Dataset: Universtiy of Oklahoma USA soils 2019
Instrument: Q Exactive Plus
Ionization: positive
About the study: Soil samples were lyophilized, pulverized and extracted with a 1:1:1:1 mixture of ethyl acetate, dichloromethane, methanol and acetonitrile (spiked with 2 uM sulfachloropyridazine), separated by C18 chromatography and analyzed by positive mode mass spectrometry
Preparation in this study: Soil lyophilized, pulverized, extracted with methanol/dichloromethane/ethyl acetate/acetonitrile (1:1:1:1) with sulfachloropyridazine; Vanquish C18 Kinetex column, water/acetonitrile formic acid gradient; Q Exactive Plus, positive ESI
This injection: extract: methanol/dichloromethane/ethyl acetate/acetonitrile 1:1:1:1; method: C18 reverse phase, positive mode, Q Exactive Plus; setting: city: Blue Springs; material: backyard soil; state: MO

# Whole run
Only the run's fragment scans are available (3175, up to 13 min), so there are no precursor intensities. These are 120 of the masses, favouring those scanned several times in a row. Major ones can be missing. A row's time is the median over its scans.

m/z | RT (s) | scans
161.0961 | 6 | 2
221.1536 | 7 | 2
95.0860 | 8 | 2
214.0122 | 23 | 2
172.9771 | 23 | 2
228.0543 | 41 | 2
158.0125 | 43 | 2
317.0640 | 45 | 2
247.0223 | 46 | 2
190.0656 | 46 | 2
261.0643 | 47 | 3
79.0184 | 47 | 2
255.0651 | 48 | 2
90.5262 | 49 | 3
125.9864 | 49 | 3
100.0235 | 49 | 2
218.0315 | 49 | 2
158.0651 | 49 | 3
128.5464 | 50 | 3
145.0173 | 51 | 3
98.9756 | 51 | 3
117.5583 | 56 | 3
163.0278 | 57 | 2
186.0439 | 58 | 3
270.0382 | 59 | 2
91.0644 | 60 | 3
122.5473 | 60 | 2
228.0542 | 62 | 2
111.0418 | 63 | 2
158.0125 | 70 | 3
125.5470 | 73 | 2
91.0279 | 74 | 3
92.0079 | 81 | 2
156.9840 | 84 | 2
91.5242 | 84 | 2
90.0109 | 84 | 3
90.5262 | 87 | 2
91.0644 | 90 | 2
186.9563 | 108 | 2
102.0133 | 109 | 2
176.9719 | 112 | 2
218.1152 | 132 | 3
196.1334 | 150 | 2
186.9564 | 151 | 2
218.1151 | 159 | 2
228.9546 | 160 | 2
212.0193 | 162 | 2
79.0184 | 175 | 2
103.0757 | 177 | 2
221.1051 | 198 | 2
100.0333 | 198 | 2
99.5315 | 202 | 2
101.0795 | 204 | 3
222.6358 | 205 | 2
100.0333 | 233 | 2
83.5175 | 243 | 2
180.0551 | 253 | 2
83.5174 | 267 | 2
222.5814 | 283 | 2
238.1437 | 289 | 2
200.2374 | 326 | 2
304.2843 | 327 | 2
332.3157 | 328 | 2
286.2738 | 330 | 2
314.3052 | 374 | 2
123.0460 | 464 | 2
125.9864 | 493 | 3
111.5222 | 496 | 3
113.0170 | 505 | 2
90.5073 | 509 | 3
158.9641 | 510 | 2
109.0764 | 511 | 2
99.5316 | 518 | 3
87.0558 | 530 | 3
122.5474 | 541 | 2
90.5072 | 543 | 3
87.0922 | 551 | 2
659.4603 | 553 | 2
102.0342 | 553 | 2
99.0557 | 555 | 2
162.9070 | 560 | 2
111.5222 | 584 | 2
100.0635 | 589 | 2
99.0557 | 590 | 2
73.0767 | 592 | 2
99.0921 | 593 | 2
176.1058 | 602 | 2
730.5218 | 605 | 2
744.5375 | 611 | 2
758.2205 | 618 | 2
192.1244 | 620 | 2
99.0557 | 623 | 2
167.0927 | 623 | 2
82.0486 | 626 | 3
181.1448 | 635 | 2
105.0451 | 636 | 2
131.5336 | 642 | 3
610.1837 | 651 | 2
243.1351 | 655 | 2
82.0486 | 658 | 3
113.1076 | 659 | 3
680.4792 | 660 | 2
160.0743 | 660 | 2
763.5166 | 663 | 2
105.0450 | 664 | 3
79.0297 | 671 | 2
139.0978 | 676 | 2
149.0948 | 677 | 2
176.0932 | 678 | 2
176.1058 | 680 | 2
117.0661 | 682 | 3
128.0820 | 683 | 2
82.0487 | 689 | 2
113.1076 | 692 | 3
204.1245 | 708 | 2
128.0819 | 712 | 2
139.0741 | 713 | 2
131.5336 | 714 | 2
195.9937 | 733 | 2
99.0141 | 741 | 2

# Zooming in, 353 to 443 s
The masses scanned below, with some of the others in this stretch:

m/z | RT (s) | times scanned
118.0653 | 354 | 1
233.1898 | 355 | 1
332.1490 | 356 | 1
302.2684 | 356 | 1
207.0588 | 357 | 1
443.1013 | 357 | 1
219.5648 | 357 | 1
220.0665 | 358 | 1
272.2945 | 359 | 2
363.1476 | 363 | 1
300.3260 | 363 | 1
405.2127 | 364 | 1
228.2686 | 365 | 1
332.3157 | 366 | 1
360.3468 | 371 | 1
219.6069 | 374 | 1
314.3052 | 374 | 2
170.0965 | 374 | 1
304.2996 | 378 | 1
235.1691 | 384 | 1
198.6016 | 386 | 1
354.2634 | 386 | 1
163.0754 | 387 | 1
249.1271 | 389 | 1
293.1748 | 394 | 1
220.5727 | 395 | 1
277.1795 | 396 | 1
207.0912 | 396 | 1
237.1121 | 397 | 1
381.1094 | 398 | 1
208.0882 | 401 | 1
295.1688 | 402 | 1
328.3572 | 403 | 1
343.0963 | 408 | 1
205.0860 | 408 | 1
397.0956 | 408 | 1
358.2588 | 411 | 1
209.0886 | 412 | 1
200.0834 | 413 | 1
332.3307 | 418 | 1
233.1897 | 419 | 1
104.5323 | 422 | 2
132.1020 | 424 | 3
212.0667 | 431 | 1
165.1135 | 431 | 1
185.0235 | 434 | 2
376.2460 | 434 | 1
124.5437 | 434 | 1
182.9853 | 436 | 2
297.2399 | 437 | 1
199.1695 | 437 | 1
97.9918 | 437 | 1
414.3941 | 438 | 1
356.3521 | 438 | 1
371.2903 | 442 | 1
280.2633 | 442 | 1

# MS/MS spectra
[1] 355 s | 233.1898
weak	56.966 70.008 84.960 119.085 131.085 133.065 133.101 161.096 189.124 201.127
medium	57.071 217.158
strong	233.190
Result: Ion C16H25O+, likely [M+H]+ of C16H24O; structure open.
Ranked candidates for C16H24O [M+H]+:
1-(3,5-ditert-butylphenyl)ethanone, CC(=O)c1cc(C(C)(C)C)cc(C(C)(C)C)c1: 0.08
2,6-ditert-butyl-4-ethenylphenol, C=Cc1cc(C(C)(C)C)c(O)c(C(C)(C)C)c1: 0.08
none of these: 0.84
Annotated peaks:
m/z 57.071 C4H9+
m/z 161.096 C11H13O+
m/z 217.158 C15H21O+
m/z 233.190 C16H25O+ (precursor)

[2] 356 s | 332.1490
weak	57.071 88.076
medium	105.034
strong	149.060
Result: [M+NH4]+ of C18H18O5: Diethylene glycol dibenzoate, O=C(OCCOCCOC(=O)c1ccccc1)c1ccccc1. Likely class: Benzene and substituted derivatives.
Ranked candidates for C18H18O5 [M+NH4]+:
Diethylene glycol dibenzoate, O=C(OCCOCCOC(=O)c1ccccc1)c1ccccc1: 0.92
none of these: 0.08
Annotated peaks:
m/z 105.034 C7H5O+ benzoyl
m/z 149.060 C9H9O2+

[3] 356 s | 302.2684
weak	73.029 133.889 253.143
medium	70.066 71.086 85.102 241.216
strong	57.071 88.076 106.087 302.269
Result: Ion C17H36NO3+, likely [M+H]+ of C17H35NO3; structure open. Likely class: Fatty Acyls.
Ranked candidates for C17H35NO3 [M+H]+:
N,N-bis(2-hydroxyethyl)tridecanamide, CCCCCCCCCCCCC(=O)N(CCO)CCO: 0.16
none of these: 0.84
Annotated peaks:
m/z 57.071 C4H9+
m/z 70.066 C4H8N+
m/z 71.086 C5H11+
m/z 85.102 C6H13+
m/z 88.076 C4H10NO+
m/z 106.087 C4H12NO2+
m/z 241.216 C15H29O2+
m/z 302.269 C17H36NO3+ (precursor)

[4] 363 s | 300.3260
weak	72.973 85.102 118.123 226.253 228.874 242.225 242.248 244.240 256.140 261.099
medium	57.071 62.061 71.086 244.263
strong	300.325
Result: Ion C19H42NO+, likely [M+H]+ of C19H41NO; structure open. Likely class: Organonitrogen compounds.
Annotated peaks:
m/z 57.071 C4H9+
m/z 62.061 C2H8NO+
m/z 71.086 C5H11+
m/z 85.102 C6H13+
m/z 118.123 C6H16NO+
m/z 226.253 C15H32N+
m/z 244.263 C15H34NO+
m/z 300.325 C19H42NO+ (precursor)

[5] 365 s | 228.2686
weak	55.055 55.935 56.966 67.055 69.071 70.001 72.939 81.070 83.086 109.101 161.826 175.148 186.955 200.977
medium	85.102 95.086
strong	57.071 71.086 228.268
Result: Ion formula C15H34N+; adduct and structure open. Likely class: Organonitrogen compounds.
Annotated peaks:
m/z 57.071 C4H9+
m/z 71.086 C5H11+
m/z 83.086 C6H11+
m/z 85.102 C6H13+
m/z 228.268 C15H34N+ (precursor)

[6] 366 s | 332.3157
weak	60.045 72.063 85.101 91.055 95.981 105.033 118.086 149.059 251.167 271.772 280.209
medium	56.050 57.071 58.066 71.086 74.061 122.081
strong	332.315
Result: Ion formula C19H42NO3+; adduct and structure open. Likely class: Organonitrogen compounds.
Ranked candidates for C19H42NO3 [M]+:
CCCCCCCCCCCCCCC[N+](O)(CCO)CCO (in silico): 0.15
none of these: 0.85
Annotated peaks:
m/z 56.050 C3H6N+
m/z 57.071 C4H9+
m/z 58.066 C3H8N+
m/z 60.045 C2H6NO+
m/z 71.086 C5H11+
m/z 74.061 C3H8NO+
m/z 85.101 C6H13+
m/z 91.055 C7H7+
m/z 118.086 C5H12NO2+
m/z 122.081 C4H12NO3+
m/z 332.315 C19H42NO3+ (precursor)

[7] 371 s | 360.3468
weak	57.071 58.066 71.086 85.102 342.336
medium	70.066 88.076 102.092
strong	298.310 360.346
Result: Ion C21H46NO3+, likely [M+H]+ of C21H45NO3; structure open. Likely class: Organonitrogen compounds.
Ranked candidates for C21H45NO3 [M+H]+:
CCCCCCCCCCCCCCCN(CCO)CCOCCO (in silico): 0.22
none of these: 0.78
Annotated peaks:
m/z 57.071 C4H9+
m/z 70.066 C4H8N+
m/z 85.102 C6H13+
m/z 88.076 C4H10NO+
m/z 102.092 C5H12NO+
m/z 298.310 C19H40NO+
m/z 342.336 C21H44NO2+
m/z 360.346 C21H46NO3+ (precursor)

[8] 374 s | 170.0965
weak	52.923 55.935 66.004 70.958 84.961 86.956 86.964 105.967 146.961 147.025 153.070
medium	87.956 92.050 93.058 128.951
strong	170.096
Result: Ion formula C12H12N+; adduct and structure open. Likely class: Benzene and substituted derivatives.
Annotated peaks:
m/z 92.050 C6H6N+
m/z 93.058 C6H7N+•
m/z 153.070 C12H9+
m/z 170.096 C12H12N+ (precursor)

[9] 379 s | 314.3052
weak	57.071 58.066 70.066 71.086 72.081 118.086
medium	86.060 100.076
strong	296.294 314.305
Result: Ion C19H40NO2+, likely [M+H]+ of C19H39NO2; structure open.
Annotated peaks:
m/z 57.071 C4H9+
m/z 58.066 C3H8N+
m/z 86.060 C4H8NO+
m/z 100.076 C5H10NO+
m/z 296.294 C19H38NO+
m/z 314.305 C19H40NO2+ (precursor)

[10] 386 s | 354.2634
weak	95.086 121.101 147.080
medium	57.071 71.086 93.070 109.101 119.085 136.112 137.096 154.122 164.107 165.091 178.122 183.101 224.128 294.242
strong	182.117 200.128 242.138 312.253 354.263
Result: Ion formula C20H36NO4+; adduct and structure open.
Annotated peaks:
m/z 57.071 C4H9+
m/z 71.086 C5H11+
m/z 93.070 C7H9+
m/z 95.086 C7H11+
m/z 109.101 C8H13+
m/z 119.085 C9H11+
m/z 121.101 C9H13+
m/z 136.112 C9H14N+
m/z 137.096 C9H13O+
m/z 147.080 C10H11O+
m/z 154.122 C9H16NO+
m/z 164.107 C10H14NO+
m/z 165.091 C10H13O2+
m/z 178.122 C11H16NO+
m/z 182.117 C10H16NO2+
m/z 183.101 C10H15O3+
m/z 200.128 C10H18NO3+
m/z 224.128 C12H18NO3+
m/z 242.138 C12H20NO4+
m/z 294.242 C18H32NO2+
m/z 312.253 C18H34NO3+
m/z 354.263 C20H36NO4+ (precursor)

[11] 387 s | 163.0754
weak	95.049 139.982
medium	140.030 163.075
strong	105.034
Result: Ion formula C10H11O2+; adduct and structure open.
Ranked candidates:
3-hydroxypropyl benzoate, O=C(OCCCO)c1ccccc1 as [M+H-H2O]+: 0.05
Benzoylacetone, CC(=O)CC(=O)c1ccccc1 as [M+H]+: 0.05
Allyl benzoate, C=CCOC(=O)c1ccccc1 as [M+H]+: 0.04
none of these: 0.86
Annotated peaks:
m/z 105.034 C7H5O+
m/z 163.075 C10H11O2+ (precursor)

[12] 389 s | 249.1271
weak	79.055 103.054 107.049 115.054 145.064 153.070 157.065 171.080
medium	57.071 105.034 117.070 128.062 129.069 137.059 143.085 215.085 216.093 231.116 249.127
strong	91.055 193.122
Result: Ion C18H17O+, likely [M+H]+ of C18H16O; structure open.
Ranked candidates for C18H16O [M+H]+:
1,6-diphenylhexa-3,5-dien-2-one, O=C(C=CC=Cc1ccccc1)Cc1ccccc1: 0.08
2-benzylidene-5-phenylpent-4-enal, O=CC(=Cc1ccccc1)CC=Cc1ccccc1: 0.08
6-benzylidene-8,9-dihydro-7H-benzo[7]annulen-5-one, O=C1C(=Cc2ccccc2)CCCc2ccccc21: 0.04
2-methyl-1,5-diphenylpenta-1,4-dien-3-one, CC(=Cc1ccccc1)C(=O)C=Cc1ccccc1: 0.03
none of these: 0.77
Annotated peaks:
m/z 57.071 C4H9+
m/z 91.055 C7H7+
m/z 105.034 C7H5O+
m/z 117.070 C9H9+
m/z 128.062 C10H8+•
m/z 129.069 C10H9+
m/z 143.085 C11H11+
m/z 157.065 C11H9O+
m/z 171.080 C12H11O+
m/z 215.085 C17H11+
m/z 216.093 C17H12+•
m/z 231.116 C18H15+
m/z 249.127 C18H17O+ (precursor)

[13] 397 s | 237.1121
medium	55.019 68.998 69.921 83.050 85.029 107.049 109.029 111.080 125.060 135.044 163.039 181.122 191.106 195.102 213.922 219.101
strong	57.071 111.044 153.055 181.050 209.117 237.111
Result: Ion formula C13H17O4+; adduct and structure open.
Annotated peaks:
m/z 55.019 C3H3O+
m/z 57.071 C4H9+
m/z 68.998 C3HO2+
m/z 83.050 C5H7O+
m/z 85.029 C4H5O2+
m/z 107.049 C7H7O+
m/z 109.029 C6H5O2+
m/z 111.044 C6H7O2+
m/z 111.080 C7H11O+
m/z 125.060 C7H9O2+
m/z 135.044 C8H7O2+
m/z 153.055 C8H9O3+
m/z 163.039 C9H7O3+
m/z 181.050 C9H9O4+
m/z 181.122 C11H17O2+
m/z 191.106 C12H15O2+
m/z 195.102 C11H15O3+
m/z 209.117 C12H17O3+
m/z 219.101 C13H15O3+
m/z 237.111 C13H17O4+ (precursor)

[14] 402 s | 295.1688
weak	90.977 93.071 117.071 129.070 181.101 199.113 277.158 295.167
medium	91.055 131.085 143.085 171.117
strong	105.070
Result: Ion formula C20H23O2+; adduct and structure open.
Annotated peaks:
m/z 91.055 C7H7+
m/z 105.070 C8H9+
m/z 117.071 C9H9+
m/z 129.070 C10H9+
m/z 131.085 C10H11+
m/z 143.085 C11H11+
m/z 171.117 C13H15+
m/z 277.158 C20H21O+
m/z 295.167 C20H23O2+ (precursor)

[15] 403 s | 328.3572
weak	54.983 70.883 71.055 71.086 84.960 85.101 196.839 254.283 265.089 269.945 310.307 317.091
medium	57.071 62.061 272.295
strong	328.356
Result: Ion C21H46NO+, likely [M+H]+ of C21H45NO; structure open. Likely class: Organonitrogen compounds.
Annotated peaks:
m/z 57.071 C4H9+
m/z 62.061 C2H8NO+
m/z 71.086 C5H11+
m/z 85.101 C6H13+
m/z 272.295 C17H38NO+
m/z 328.356 C21H46NO+ (precursor)

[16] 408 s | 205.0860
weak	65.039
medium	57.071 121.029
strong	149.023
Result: Ion C12H13O3+, likely [M+H]+ of C12H12O3; structure open. Likely class: Benzene and substituted derivatives.
Ranked candidates for C12H14O4 [M+H-H2O]+:
Monobutyl phthalate, CCCCOC(=O)c1ccccc1C(=O)O: 0.16
none of these: 0.84
Annotated peaks:
m/z 57.071 C4H9+
m/z 121.029 C7H5O2+
m/z 149.023 C8H5O3+

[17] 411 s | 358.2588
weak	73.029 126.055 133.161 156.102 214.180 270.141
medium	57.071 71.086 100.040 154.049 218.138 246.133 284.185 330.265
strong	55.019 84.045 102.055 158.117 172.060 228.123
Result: Ion C19H36NO5+, likely [M+H]+ of C19H35NO5; structure open. Likely class: Carboxylic acids and derivatives.
Annotated peaks:
m/z 55.019 C3H3O+
m/z 57.071 C4H9+
m/z 71.086 C5H11+
m/z 73.029 C3H5O2+
m/z 84.045 C4H6NO+
m/z 100.040 C4H6NO2+
m/z 102.055 C4H8NO2+
m/z 154.049 C7H8NO3+
m/z 158.117 C8H16NO2+
m/z 172.060 C7H10NO4+
m/z 218.138 C10H20NO4+
m/z 228.123 C11H18NO4+
m/z 246.133 C11H20NO5+
m/z 284.185 C15H26NO4+
m/z 330.265 C18H36NO4+

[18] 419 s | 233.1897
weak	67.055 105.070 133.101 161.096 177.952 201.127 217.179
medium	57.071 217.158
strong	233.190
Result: Ion C16H25O+, likely [M+H]+ of C16H24O; structure open.
Ranked candidates for C16H24O [M+H]+:
1-(3,5-ditert-butylphenyl)ethanone, CC(=O)c1cc(C(C)(C)C)cc(C(C)(C)C)c1: 0.08
2,6-ditert-butyl-4-ethenylphenol, C=Cc1cc(C(C)(C)C)c(O)c(C(C)(C)C)c1: 0.08
none of these: 0.84
Annotated peaks:
m/z 57.071 C4H9+
m/z 161.096 C11H13O+
m/z 217.158 C15H21O+
m/z 233.190 C16H25O+ (precursor)

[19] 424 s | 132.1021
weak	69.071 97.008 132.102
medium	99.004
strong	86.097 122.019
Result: Ion C6H14NO2+, likely [M+H]+ of C6H13NO2; structure open. Likely class: Carboxylic acids and derivatives.
Ranked candidates for C6H13NO2 [M+H]+:
Leucine, CC(C)CC(N)C(=O)O: 0.30
Isoleucine, CCC(C)C(N)C(=O)O: 0.13
Norleucine, CCCCC(N)C(=O)O: 0.03
none of these: 0.54
Annotated peaks:
m/z 69.071 C5H9+
m/z 86.097 C5H12N+
m/z 132.102 C6H14NO2+ (precursor)

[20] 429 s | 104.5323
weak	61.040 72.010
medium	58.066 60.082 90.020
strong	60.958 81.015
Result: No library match. No formula scored well.

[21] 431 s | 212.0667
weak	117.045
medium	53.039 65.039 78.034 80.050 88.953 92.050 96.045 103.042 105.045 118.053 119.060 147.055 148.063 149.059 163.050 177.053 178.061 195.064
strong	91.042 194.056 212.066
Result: Ion C8H10N3O4+, likely [M+H]+ of C8H9N3O4; structure open.
Ranked candidates for C8H9N3O4 [M+H]+:
N,4-dimethyl-2,6-dinitroaniline, CNc1c([N+](=O)[O-])cc(C)cc1[N+](=O)[O-]: 0.08
Pendimethalin-N-dealkylation, Cc1cc([N+](=O)[O-])c(N)c([N+](=O)[O-])c1C: 0.05
3,5-dimethyl-2,6-dinitroaniline, Cc1cc(C)c([N+](=O)[O-])c(N)c1[N+](=O)[O-]: 0.04
none of these: 0.83
Annotated peaks:
m/z 53.039 C4H5+
m/z 65.039 C5H5+
m/z 78.034 C5H4N+
m/z 80.050 C5H6N+
m/z 91.042 C6H5N+•
m/z 92.050 C6H6N+
m/z 96.045 C5H6NO+
m/z 103.042 C7H5N+•
m/z 105.045 C6H5N2+
m/z 117.045 C7H5N2+
m/z 118.053 C7H6N2+•
m/z 119.060 C7H7N2+
m/z 149.059 C7H7N3O+•
m/z 177.053 C8H7N3O2+•
m/z 194.056 C8H8N3O3+
m/z 195.064 C8H9N3O3+•
m/z 212.066 C8H10N3O4+ (precursor)

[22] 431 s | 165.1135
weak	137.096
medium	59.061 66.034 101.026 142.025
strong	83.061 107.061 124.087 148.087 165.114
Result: Ion formula C8H13N4+; adduct and structure open.
Annotated peaks:
m/z 59.061 C2H7N2+
m/z 66.034 C4H4N+
m/z 83.061 C4H7N2+
m/z 107.061 C6H7N2+
m/z 124.087 C6H10N3+
m/z 148.087 C8H10N3+
m/z 165.114 C8H13N4+ (precursor)

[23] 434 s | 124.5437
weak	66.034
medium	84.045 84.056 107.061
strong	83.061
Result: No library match. No formula scored well.

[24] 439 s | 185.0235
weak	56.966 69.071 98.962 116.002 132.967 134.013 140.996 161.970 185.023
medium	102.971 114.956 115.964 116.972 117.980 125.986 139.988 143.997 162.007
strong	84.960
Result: Reads as inorganic or metal-containing ion.

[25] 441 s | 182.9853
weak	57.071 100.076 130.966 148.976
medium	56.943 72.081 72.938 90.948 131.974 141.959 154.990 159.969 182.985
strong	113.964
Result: Reads as inorganic or metal-containing ion.

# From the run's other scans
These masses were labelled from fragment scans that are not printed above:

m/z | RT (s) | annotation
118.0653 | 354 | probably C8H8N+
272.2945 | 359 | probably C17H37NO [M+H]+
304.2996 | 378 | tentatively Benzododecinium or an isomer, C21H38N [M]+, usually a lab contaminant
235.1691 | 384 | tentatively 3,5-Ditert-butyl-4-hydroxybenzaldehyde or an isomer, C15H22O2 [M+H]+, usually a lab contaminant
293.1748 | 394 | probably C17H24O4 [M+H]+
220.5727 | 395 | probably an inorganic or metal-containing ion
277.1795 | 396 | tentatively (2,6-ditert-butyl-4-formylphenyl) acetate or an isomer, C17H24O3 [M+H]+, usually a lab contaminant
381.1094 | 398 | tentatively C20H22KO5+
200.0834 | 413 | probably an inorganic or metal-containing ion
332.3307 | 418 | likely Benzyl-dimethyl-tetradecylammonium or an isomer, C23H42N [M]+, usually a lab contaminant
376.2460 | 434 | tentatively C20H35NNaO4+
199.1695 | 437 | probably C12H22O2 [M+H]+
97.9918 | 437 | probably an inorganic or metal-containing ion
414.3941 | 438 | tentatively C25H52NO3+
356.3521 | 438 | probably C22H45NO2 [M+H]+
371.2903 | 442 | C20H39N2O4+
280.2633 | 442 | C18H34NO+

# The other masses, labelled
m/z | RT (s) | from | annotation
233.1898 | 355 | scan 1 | probably C16H24O [M+H]+
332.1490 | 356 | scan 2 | Diethylene glycol dibenzoate, C18H18O5 [M+NH4]+, usually a lab contaminant
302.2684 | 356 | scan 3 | probably C17H35NO3 [M+H]+
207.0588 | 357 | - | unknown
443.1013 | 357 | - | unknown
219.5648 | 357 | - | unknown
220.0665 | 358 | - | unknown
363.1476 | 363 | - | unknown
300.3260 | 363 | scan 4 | probably C19H41NO [M+H]+
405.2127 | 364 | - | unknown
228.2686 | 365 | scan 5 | C15H34N+
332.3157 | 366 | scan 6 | C19H42NO3+
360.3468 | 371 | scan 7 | probably C21H45NO3 [M+H]+
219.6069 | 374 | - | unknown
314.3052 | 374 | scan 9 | probably C19H39NO2 [M+H]+
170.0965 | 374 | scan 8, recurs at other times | C12H12N+ (perhaps background, or a peak's tail)
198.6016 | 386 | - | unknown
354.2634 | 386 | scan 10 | C20H36NO4+
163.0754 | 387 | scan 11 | C10H11O2+
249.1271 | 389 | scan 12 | probably C18H16O [M+H]+
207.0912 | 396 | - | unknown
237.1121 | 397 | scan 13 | C13H17O4+
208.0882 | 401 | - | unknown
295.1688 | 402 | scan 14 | C20H23O2+
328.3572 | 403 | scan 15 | probably C21H45NO [M+H]+
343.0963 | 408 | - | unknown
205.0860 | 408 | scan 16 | probably C12H12O3 [M+H]+
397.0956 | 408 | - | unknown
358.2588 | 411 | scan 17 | probably C19H35NO5 [M+H]+
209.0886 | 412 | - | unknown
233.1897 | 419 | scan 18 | probably C16H24O [M+H]+
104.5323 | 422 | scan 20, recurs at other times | unknown (perhaps background, or a peak's tail)
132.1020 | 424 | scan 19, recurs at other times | probably C6H13NO2 [M+H]+ (perhaps background, or a peak's tail)
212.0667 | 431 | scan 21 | probably C8H9N3O4 [M+H]+
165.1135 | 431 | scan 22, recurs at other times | C8H13N4+ (perhaps background, or a peak's tail)
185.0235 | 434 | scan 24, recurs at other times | probably an inorganic or metal-containing ion (perhaps background, or a peak's tail)
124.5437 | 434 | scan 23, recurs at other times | unknown (perhaps background, or a peak's tail)
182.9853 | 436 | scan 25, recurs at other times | probably an inorganic or metal-containing ion (perhaps background, or a peak's tail)
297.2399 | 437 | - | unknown